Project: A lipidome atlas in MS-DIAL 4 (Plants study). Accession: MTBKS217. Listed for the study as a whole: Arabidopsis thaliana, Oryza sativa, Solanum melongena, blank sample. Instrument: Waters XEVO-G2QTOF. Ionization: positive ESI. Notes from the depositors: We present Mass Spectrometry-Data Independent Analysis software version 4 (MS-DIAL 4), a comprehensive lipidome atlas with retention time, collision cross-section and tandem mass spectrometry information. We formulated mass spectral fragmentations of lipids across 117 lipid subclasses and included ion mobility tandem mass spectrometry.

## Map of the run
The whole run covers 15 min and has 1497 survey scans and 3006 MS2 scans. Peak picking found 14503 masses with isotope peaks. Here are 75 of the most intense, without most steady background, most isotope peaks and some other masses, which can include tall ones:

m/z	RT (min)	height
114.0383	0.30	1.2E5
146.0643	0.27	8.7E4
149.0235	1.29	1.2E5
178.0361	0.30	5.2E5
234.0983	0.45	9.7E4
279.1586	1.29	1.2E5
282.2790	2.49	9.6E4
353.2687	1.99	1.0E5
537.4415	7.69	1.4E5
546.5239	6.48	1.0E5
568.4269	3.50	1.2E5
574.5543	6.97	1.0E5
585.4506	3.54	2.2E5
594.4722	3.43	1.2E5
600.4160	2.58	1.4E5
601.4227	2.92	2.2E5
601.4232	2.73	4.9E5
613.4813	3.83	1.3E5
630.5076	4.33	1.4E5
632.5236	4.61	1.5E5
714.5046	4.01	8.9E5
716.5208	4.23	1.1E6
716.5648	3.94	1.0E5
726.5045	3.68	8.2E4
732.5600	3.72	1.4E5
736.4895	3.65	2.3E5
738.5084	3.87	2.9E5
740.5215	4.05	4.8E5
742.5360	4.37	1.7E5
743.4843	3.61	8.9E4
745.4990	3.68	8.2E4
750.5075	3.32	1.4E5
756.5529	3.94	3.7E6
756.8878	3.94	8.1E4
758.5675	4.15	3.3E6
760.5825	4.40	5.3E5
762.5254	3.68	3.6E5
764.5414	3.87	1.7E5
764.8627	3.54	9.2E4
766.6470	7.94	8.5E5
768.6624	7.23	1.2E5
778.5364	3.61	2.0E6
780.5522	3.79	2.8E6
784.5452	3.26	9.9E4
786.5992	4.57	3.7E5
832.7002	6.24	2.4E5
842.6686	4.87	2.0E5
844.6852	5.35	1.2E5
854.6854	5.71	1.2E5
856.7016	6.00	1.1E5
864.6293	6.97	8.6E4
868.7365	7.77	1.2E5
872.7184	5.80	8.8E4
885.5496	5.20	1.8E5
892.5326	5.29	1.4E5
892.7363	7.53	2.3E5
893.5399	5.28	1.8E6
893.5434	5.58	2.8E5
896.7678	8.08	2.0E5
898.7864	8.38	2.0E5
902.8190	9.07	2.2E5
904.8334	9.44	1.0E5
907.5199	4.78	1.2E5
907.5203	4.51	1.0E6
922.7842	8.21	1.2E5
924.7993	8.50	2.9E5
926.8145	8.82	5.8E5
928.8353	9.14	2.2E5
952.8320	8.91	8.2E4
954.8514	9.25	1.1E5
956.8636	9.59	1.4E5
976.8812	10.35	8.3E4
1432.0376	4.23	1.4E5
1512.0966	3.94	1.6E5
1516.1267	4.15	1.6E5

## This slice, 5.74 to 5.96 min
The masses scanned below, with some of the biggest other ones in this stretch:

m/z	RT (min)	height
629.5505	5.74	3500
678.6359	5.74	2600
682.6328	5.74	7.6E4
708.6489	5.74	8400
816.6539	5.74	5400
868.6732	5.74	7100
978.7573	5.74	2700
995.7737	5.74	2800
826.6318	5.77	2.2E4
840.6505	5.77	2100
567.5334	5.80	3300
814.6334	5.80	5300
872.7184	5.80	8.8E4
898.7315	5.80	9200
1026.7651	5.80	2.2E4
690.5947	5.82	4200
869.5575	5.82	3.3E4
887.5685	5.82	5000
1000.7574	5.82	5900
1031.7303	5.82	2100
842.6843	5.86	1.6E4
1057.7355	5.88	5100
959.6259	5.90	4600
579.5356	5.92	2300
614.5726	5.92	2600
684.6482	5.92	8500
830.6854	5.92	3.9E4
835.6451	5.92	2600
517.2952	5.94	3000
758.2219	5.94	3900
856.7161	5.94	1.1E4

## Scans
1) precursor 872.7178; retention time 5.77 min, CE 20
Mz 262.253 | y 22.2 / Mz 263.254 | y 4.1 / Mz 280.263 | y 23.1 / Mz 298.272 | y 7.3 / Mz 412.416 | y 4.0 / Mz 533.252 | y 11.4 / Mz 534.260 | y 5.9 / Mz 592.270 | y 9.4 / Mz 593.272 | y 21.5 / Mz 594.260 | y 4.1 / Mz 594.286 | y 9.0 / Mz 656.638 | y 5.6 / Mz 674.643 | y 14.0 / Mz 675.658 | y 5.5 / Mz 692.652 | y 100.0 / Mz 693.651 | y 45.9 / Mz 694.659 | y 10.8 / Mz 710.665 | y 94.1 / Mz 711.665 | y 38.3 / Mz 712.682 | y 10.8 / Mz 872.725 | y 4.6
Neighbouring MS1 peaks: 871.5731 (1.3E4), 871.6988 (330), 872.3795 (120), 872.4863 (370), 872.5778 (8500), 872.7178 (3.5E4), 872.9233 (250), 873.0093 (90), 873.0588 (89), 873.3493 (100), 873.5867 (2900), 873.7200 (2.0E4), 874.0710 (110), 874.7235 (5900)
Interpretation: Ion C50H98NO10+, likely [M+H]+ of C50H97NO10; structure open. Estimated probability 0.97. Class: Sphingolipids.
Annotated peaks:
872.725 C50H98NO10+ precursor
712.682 C44H90NO5+
711.665 C48H87O3+
710.665 C44H88NO5+
693.651 C48H85O2+
692.652 C44H86NO4+
674.643 C44H84NO3+
412.416 C26H54NO2+
298.272 C18H36NO2+
280.263 C18H34NO+
262.253 C18H32N+

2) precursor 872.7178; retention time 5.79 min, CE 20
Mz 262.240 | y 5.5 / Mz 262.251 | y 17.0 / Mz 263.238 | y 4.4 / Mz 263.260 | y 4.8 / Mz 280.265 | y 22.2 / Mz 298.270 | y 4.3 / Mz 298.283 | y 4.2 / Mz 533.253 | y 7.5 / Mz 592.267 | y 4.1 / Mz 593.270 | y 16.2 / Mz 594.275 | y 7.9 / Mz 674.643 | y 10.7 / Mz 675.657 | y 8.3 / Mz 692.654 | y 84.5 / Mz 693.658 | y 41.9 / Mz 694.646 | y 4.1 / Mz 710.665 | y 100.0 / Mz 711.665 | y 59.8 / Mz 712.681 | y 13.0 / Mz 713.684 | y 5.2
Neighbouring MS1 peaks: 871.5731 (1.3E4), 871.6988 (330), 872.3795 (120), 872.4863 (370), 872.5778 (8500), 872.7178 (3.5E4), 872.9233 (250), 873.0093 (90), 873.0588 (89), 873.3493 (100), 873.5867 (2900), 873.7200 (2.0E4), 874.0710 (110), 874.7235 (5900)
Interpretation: Ion C50H98NO10+, likely [M+H]+ of C50H97NO10; structure open. Estimated probability 0.97. Class: Sphingolipids.
Annotated peaks:
712.681 C44H90NO5+
711.665 C48H87O3+
710.665 C44H88NO5+
694.646 C47H84NO2+
692.654 C44H86NO4+
674.643 C44H84NO3+
280.265 C18H34NO+
263.238 C18H31O+
262.251 C18H32N+

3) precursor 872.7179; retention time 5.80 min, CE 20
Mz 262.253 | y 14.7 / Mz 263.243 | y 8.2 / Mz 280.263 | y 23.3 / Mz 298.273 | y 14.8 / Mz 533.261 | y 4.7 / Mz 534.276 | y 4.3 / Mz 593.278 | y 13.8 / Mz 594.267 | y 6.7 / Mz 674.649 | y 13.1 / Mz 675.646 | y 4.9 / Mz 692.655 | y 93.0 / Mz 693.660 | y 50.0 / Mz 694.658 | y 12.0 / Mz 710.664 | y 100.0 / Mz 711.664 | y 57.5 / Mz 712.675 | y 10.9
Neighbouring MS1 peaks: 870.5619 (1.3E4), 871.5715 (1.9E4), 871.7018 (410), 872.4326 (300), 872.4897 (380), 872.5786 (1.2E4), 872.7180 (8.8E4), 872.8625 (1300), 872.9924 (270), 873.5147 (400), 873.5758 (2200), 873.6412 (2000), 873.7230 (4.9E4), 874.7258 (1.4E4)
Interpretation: Ion C50H98NO10+, likely [M+H]+ of C50H97NO10; structure open. Estimated probability 0.98.
Annotated peaks:
712.675 C44H90NO5+
711.664 C48H87O3+
710.664 C44H88NO5+
692.655 C44H86NO4+
675.646 C48H83O+
674.649 C44H84NO3+
298.273 C18H36NO2+
280.263 C18H34NO+
262.253 C18H32N+

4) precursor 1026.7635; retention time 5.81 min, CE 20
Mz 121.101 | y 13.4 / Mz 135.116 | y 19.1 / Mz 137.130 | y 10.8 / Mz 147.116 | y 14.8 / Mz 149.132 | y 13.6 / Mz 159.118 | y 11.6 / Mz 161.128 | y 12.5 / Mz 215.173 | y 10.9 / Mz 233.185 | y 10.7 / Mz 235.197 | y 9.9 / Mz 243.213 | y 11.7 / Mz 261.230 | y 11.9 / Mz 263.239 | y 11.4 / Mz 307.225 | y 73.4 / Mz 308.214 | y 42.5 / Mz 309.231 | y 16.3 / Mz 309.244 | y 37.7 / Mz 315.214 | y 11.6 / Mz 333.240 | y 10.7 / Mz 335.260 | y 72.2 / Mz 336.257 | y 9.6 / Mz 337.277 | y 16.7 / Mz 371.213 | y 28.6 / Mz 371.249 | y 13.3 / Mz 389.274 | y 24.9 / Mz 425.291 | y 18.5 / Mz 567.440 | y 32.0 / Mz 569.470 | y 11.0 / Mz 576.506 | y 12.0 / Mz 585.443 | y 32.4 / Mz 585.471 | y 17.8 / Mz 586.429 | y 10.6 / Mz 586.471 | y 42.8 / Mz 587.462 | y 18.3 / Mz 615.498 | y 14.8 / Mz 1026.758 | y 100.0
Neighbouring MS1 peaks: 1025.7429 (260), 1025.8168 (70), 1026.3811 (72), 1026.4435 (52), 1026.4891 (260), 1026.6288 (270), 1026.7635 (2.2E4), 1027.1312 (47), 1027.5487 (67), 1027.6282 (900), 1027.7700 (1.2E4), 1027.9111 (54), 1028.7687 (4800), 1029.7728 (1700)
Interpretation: By mass alone: 159.118 C12H15+, 149.132 C11H17+.

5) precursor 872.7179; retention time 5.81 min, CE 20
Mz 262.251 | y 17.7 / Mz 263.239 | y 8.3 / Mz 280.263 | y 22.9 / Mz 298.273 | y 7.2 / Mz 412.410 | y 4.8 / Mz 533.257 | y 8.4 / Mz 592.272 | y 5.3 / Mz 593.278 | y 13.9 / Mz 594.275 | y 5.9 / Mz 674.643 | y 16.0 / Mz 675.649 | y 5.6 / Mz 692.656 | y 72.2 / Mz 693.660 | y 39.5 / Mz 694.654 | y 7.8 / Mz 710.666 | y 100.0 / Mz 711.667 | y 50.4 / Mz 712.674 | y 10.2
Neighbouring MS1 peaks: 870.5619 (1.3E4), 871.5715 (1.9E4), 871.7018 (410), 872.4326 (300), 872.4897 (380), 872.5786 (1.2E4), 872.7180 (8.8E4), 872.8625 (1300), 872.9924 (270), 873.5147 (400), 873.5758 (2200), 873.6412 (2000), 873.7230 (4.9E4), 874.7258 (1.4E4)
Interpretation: Ion C50H98NO10+, likely [M+H]+ of C50H97NO10; structure open. Estimated probability 0.99. Class: Sphingolipids.
Annotated peaks:
711.667 C48H87O3+
710.666 C44H88NO5+
694.654 C47H84NO2+
692.656 C44H86NO4+
674.643 C44H84NO3+
298.273 C18H36NO2+
280.263 C18H34NO+
263.239 C18H31O+
262.251 C18H32N+

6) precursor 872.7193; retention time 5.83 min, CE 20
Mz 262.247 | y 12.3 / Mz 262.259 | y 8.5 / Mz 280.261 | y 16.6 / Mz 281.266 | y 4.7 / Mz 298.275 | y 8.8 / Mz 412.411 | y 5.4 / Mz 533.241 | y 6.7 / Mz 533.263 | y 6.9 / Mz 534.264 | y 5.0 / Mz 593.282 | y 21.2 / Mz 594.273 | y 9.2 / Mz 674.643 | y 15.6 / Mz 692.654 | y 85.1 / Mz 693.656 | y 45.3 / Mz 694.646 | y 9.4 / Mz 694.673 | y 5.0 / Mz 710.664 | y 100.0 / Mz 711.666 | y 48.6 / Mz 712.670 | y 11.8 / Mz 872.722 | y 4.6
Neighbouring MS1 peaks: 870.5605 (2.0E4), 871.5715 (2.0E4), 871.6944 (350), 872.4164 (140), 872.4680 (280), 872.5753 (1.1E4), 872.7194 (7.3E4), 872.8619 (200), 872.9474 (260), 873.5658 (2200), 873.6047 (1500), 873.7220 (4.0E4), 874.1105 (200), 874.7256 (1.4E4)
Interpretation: Ion C50H98NO10+, likely [M+H]+ of C50H97NO10; structure open. Estimated probability 0.97. Class: Sphingolipids.
Annotated peaks:
872.722 C50H98NO10+ precursor
710.664 C44H88NO5+
694.673 C44H88NO4+
694.646 C47H84NO2+
693.656 C48H85O2+
692.654 C44H86NO4+
674.643 C44H84NO3+
412.411 C26H54NO2+
298.275 C18H36NO2+

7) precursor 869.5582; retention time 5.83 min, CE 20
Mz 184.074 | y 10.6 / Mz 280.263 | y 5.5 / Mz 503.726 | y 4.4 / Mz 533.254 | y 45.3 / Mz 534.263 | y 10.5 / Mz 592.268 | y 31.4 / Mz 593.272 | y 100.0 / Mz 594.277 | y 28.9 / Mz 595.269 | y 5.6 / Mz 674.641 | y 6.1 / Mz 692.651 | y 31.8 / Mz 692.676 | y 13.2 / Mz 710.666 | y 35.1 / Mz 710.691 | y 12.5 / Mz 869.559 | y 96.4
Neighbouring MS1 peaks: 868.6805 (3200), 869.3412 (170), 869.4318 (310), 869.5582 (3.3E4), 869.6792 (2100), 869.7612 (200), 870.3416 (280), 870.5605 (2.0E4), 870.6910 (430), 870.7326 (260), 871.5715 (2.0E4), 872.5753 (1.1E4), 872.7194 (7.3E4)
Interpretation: Tentatively C=Cc1c(C)c2cc3nc(c4c5[nH]c(cc6nc(cc1[nH]2)C(C)=C6CC)c(C)c5C(O)=C4C(=O)OC)C(CCC(=O)OCC=C(C)CCC=C(C)CCCC(C)CCCC(C)C)C3C (C55H72N4O5, [M+H]+). Estimated probability 0.57.
Annotated peaks:
869.559 C55H73N4O5+ precursor
593.272 C35H37N4O5+
534.263 C35H36NO4+
533.254 C33H33N4O3+
280.263 C18H34NO+
Candidates for C55H72N4O5 [M+H]+, with the chance of each:
C=Cc1c(C)c2cc3nc(c4c5[nH]c(cc6nc(cc1[nH]2)C(C)=C6CC)c(C)c5C(O)=C4C(=O)OC)C(CCC(=O)OCC=C(C)CCC=C(C)CCCC(C)CCCC(C)C)C3C 0.57
not listed 0.43

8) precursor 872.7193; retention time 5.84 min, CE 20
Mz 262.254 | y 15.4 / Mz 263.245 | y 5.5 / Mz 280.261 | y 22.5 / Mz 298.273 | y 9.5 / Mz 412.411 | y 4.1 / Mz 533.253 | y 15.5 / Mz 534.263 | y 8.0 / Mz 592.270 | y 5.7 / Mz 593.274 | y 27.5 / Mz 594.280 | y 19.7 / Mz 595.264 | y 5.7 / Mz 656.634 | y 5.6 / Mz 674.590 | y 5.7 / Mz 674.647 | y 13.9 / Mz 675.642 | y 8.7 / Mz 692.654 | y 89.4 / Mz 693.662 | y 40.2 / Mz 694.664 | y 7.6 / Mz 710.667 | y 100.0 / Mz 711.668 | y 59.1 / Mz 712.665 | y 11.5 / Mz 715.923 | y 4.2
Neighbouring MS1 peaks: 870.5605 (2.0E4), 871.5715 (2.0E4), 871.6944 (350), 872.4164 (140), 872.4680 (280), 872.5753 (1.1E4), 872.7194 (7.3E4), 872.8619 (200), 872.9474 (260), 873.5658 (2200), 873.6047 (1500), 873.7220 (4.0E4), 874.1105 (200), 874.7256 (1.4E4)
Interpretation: Ion C50H98NO10+, likely [M+H]+ of C50H97NO10; structure open. Estimated probability 0.97. Class: Sphingolipids.
Annotated peaks:
712.665 C47H86NO3+
711.668 C48H87O3+
710.667 C44H88NO5+
692.654 C44H86NO4+
675.642 C48H83O+
674.647 C44H84NO3+
674.590 C39H80NO7+
298.273 C18H36NO2+
262.254 C18H32N+

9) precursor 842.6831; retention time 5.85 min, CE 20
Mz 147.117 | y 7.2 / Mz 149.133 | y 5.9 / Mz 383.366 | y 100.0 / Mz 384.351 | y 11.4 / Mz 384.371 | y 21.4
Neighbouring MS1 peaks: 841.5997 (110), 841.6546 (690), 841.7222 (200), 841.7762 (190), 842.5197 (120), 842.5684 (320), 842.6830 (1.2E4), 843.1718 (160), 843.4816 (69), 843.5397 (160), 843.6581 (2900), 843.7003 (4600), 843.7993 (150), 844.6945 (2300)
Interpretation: [M+NH4]+ of C52H88O7; a weak lead is CCCCCC=CCC=CCCCCCCCC(=O)OCC1OC(OC2CCC3(C)C(=CCC4C3CCC3(C)C(C(C)CCC(C)C(C)C)CCC43)C2)C(O)C(O)C1O or something close to it. Estimated probability 0.51. Class: Steroids and steroid derivatives.
Annotated peaks:
383.366 C28H47+
149.133 C11H17+
147.117 C11H15+

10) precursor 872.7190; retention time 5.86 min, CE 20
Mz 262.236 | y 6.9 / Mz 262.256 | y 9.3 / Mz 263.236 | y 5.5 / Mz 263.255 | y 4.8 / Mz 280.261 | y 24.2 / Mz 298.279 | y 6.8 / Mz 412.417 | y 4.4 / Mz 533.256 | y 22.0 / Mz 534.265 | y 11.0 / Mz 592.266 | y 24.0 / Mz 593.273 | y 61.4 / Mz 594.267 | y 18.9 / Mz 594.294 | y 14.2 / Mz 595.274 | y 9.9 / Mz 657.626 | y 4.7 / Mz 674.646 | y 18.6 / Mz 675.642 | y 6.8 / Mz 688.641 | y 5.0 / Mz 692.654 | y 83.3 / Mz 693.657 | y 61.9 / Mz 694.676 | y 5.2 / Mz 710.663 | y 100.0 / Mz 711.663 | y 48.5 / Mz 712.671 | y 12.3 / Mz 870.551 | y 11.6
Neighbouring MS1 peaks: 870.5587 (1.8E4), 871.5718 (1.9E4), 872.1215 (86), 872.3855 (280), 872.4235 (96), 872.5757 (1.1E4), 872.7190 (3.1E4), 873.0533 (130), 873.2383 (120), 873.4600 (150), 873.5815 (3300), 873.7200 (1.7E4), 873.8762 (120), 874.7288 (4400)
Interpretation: Ion C50H98NO10+, likely [M+H]+ of C50H97NO10; structure open. Estimated probability 0.95. Class: Sphingolipids.
Annotated peaks:
711.663 C48H87O3+
710.663 C44H88NO5+
693.657 C48H85O2+
692.654 C44H86NO4+
688.641 C41H86NO6+
675.642 C48H83O+
674.646 C44H84NO3+
412.417 C26H54NO2+
280.261 C18H34NO+
263.236 C18H31O+
262.236 C14H32NO3+

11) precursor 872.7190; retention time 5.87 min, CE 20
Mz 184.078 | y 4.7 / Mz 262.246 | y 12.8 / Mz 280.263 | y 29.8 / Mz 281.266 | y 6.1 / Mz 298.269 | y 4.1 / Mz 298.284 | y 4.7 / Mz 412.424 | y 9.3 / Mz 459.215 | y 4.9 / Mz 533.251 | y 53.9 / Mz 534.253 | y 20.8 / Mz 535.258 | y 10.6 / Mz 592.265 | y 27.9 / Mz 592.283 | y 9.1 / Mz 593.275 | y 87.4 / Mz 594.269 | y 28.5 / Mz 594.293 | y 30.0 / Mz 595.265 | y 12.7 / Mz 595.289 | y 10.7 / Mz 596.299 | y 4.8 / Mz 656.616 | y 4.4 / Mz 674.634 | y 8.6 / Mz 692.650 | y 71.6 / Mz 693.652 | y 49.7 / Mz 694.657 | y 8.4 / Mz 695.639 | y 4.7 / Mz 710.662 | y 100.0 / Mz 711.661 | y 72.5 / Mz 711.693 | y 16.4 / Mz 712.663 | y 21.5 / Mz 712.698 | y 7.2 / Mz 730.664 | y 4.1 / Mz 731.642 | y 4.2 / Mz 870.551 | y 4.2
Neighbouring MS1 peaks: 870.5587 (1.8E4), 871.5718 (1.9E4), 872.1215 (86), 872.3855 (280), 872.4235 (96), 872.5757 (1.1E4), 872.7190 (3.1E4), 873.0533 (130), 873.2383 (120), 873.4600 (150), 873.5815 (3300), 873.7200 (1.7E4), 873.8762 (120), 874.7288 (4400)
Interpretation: Ion C50H98NO10+, likely [M+H]+ of C50H97NO10; structure open. Estimated probability 0.94. Class: Sphingolipids.
Annotated peaks:
731.642 C43H87O8+
730.664 C47H88NO4+
711.661 C48H87O3+
710.662 C44H88NO5+
693.652 C48H85O2+
692.650 C44H86NO4+
656.616 C40H82NO5+
280.263 C18H34NO+

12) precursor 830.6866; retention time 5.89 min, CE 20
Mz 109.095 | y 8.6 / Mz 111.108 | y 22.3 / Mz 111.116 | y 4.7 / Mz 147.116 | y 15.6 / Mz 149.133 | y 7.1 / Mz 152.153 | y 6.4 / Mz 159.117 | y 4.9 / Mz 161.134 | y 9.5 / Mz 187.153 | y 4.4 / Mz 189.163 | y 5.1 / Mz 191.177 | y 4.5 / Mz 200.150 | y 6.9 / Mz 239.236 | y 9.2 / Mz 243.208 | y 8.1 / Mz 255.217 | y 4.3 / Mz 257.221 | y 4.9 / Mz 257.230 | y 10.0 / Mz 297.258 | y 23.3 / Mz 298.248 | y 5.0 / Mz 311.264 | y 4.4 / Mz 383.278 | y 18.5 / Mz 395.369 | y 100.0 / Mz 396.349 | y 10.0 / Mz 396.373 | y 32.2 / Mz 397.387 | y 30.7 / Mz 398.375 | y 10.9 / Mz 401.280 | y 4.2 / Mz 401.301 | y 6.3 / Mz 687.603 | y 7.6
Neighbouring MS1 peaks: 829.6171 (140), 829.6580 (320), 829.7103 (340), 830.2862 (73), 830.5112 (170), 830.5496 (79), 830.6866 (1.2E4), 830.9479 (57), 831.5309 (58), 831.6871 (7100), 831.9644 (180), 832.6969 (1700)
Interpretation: [M+NH4]+ of C51H88O7; a weak lead is 16:0-Glc-Stigmasterol, CCCCCCCCCCCCCCCC(=O)OCC1OC(OC2CCC3(C)C(=CCC4C3CCC3(C)C(C(C)C=CC(CC)C(C)C)CCC43)C2)C(O)C(O)C1O or something close to it. Estimated probability 0.63. Class: Steroids and steroid derivatives.
Annotated peaks:
687.603 C48H79O2+
396.349 C24H46NO3+
395.369 C29H47+
383.278 C22H39O5+
297.258 C22H33+
239.236 C16H31O+
189.163 C14H21+
159.117 C12H15+
149.133 C11H17+
147.116 C11H15+
111.116 C8H15+

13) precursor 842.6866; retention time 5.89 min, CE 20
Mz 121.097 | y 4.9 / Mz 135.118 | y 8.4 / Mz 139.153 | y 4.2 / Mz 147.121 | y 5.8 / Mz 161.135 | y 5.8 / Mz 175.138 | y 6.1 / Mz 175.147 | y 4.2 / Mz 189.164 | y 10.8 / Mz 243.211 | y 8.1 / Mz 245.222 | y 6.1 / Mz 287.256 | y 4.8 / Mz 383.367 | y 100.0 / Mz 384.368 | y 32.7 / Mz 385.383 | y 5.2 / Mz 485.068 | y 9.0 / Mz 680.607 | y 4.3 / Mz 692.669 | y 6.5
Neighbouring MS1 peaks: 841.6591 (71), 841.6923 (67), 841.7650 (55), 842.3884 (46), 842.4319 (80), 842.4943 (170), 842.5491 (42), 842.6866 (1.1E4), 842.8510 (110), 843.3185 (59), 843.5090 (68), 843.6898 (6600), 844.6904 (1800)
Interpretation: [M+NH4]+ of C52H88O7; a weak lead is CCCCCC=CCC=CCCCCCCCC(=O)OCC1OC(OC2CCC3(C)C(=CCC4C3CCC3(C)C(C(C)CCC(C)C(C)C)CCC43)C2)C(O)C(O)C1O or something close to it. Estimated probability 0.51. Class: Steroids and steroid derivatives.
Annotated peaks:
692.669 C48H86NO+
680.607 C49H78N+
385.383 C28H49+
383.367 C28H47+
287.256 C17H35O3+
243.211 C18H27+
189.164 C14H21+
175.147 C13H19+

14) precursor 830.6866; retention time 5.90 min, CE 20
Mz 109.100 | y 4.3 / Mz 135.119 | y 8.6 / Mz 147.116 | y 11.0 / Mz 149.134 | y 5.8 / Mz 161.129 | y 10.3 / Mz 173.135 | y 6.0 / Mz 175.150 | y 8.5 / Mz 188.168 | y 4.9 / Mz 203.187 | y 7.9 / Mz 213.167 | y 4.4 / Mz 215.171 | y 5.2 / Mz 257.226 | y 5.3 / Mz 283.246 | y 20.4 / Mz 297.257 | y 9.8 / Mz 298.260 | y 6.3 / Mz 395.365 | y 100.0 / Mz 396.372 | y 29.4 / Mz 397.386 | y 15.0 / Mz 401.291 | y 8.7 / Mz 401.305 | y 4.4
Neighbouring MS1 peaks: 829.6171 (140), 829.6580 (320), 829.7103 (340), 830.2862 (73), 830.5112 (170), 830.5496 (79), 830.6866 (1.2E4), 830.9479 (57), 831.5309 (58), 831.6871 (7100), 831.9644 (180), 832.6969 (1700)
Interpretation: Ion C51H92NO7+, likely [M+NH4]+ of C51H88O7; structure open. Estimated probability 0.99.
Annotated peaks:
401.305 C26H41O3+
401.291 C22H41O6+
395.365 C29H47+
297.257 C22H33+
257.226 C19H29+
147.116 C11H15+
109.100 C8H13+

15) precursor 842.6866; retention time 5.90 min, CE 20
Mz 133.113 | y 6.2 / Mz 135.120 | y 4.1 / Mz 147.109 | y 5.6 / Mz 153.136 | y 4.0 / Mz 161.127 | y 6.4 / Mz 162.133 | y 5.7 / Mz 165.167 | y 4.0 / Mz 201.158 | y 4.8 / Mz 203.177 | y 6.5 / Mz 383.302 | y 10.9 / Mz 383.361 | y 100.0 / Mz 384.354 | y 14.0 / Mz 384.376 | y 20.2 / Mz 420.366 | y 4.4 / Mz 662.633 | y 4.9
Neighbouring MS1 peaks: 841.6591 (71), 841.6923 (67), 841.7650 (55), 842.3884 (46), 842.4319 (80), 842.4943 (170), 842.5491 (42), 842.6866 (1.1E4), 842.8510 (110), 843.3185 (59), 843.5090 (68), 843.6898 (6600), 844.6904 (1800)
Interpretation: Ion formula C52H92NO7+; adduct and structure open. Some main peaks are unassigned, so the spectrum may be mixed.

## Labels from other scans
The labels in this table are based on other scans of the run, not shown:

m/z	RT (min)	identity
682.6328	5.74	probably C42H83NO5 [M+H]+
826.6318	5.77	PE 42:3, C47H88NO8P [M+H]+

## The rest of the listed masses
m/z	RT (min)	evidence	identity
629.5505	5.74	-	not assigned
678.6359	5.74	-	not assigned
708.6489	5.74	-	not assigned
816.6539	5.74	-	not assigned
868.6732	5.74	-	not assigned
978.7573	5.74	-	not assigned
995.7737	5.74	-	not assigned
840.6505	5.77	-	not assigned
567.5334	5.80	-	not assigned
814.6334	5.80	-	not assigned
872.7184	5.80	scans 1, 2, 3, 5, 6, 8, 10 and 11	probably C50H97NO10 [M+H]+
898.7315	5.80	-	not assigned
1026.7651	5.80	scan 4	not assigned
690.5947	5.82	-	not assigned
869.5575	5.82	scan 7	tentatively C=Cc1c(C)c2cc3nc(c4c5[nH]c(cc6nc(cc1[nH]2)C(C)=C6CC)c(C)c5C(O)=C4C(=O)OC)C(CCC(=O)OCC=C(C)CCC=C(C)CCCC(C)CCCC(C)C)C3C, C55H72N4O5 [M+H]+
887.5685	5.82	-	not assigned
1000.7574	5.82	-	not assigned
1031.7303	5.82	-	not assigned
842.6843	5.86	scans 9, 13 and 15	tentatively CCCCCC=CCC=CCCCCCCCC(=O)OCC1OC(OC2CCC3(C)C(=CCC4C3CCC3(C)C(C(C)CCC(C)C(C)C)CCC43)C2)C(O)C(O)C1O or an isomer, C52H88O7 [M+NH4]+
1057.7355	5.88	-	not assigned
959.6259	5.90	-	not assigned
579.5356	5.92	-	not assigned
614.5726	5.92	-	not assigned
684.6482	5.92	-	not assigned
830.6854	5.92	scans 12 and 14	tentatively 16:0-Glc-Stigmasterol or an isomer, C51H88O7 [M+NH4]+
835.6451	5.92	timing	probably [M+Na]+ of the molecule that gives 830.6854 (tentatively 16:0-Glc-Stigmasterol or an isomer)
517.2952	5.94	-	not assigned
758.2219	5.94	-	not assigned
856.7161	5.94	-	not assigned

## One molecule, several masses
- At 5.92 min, 2 masses probably come from one molecule, tentatively 16:0-Glc-Stigmasterol or an isomer (C51H88O7): 830.6854 [M+NH4]+ and 835.6451 [M+Na]+.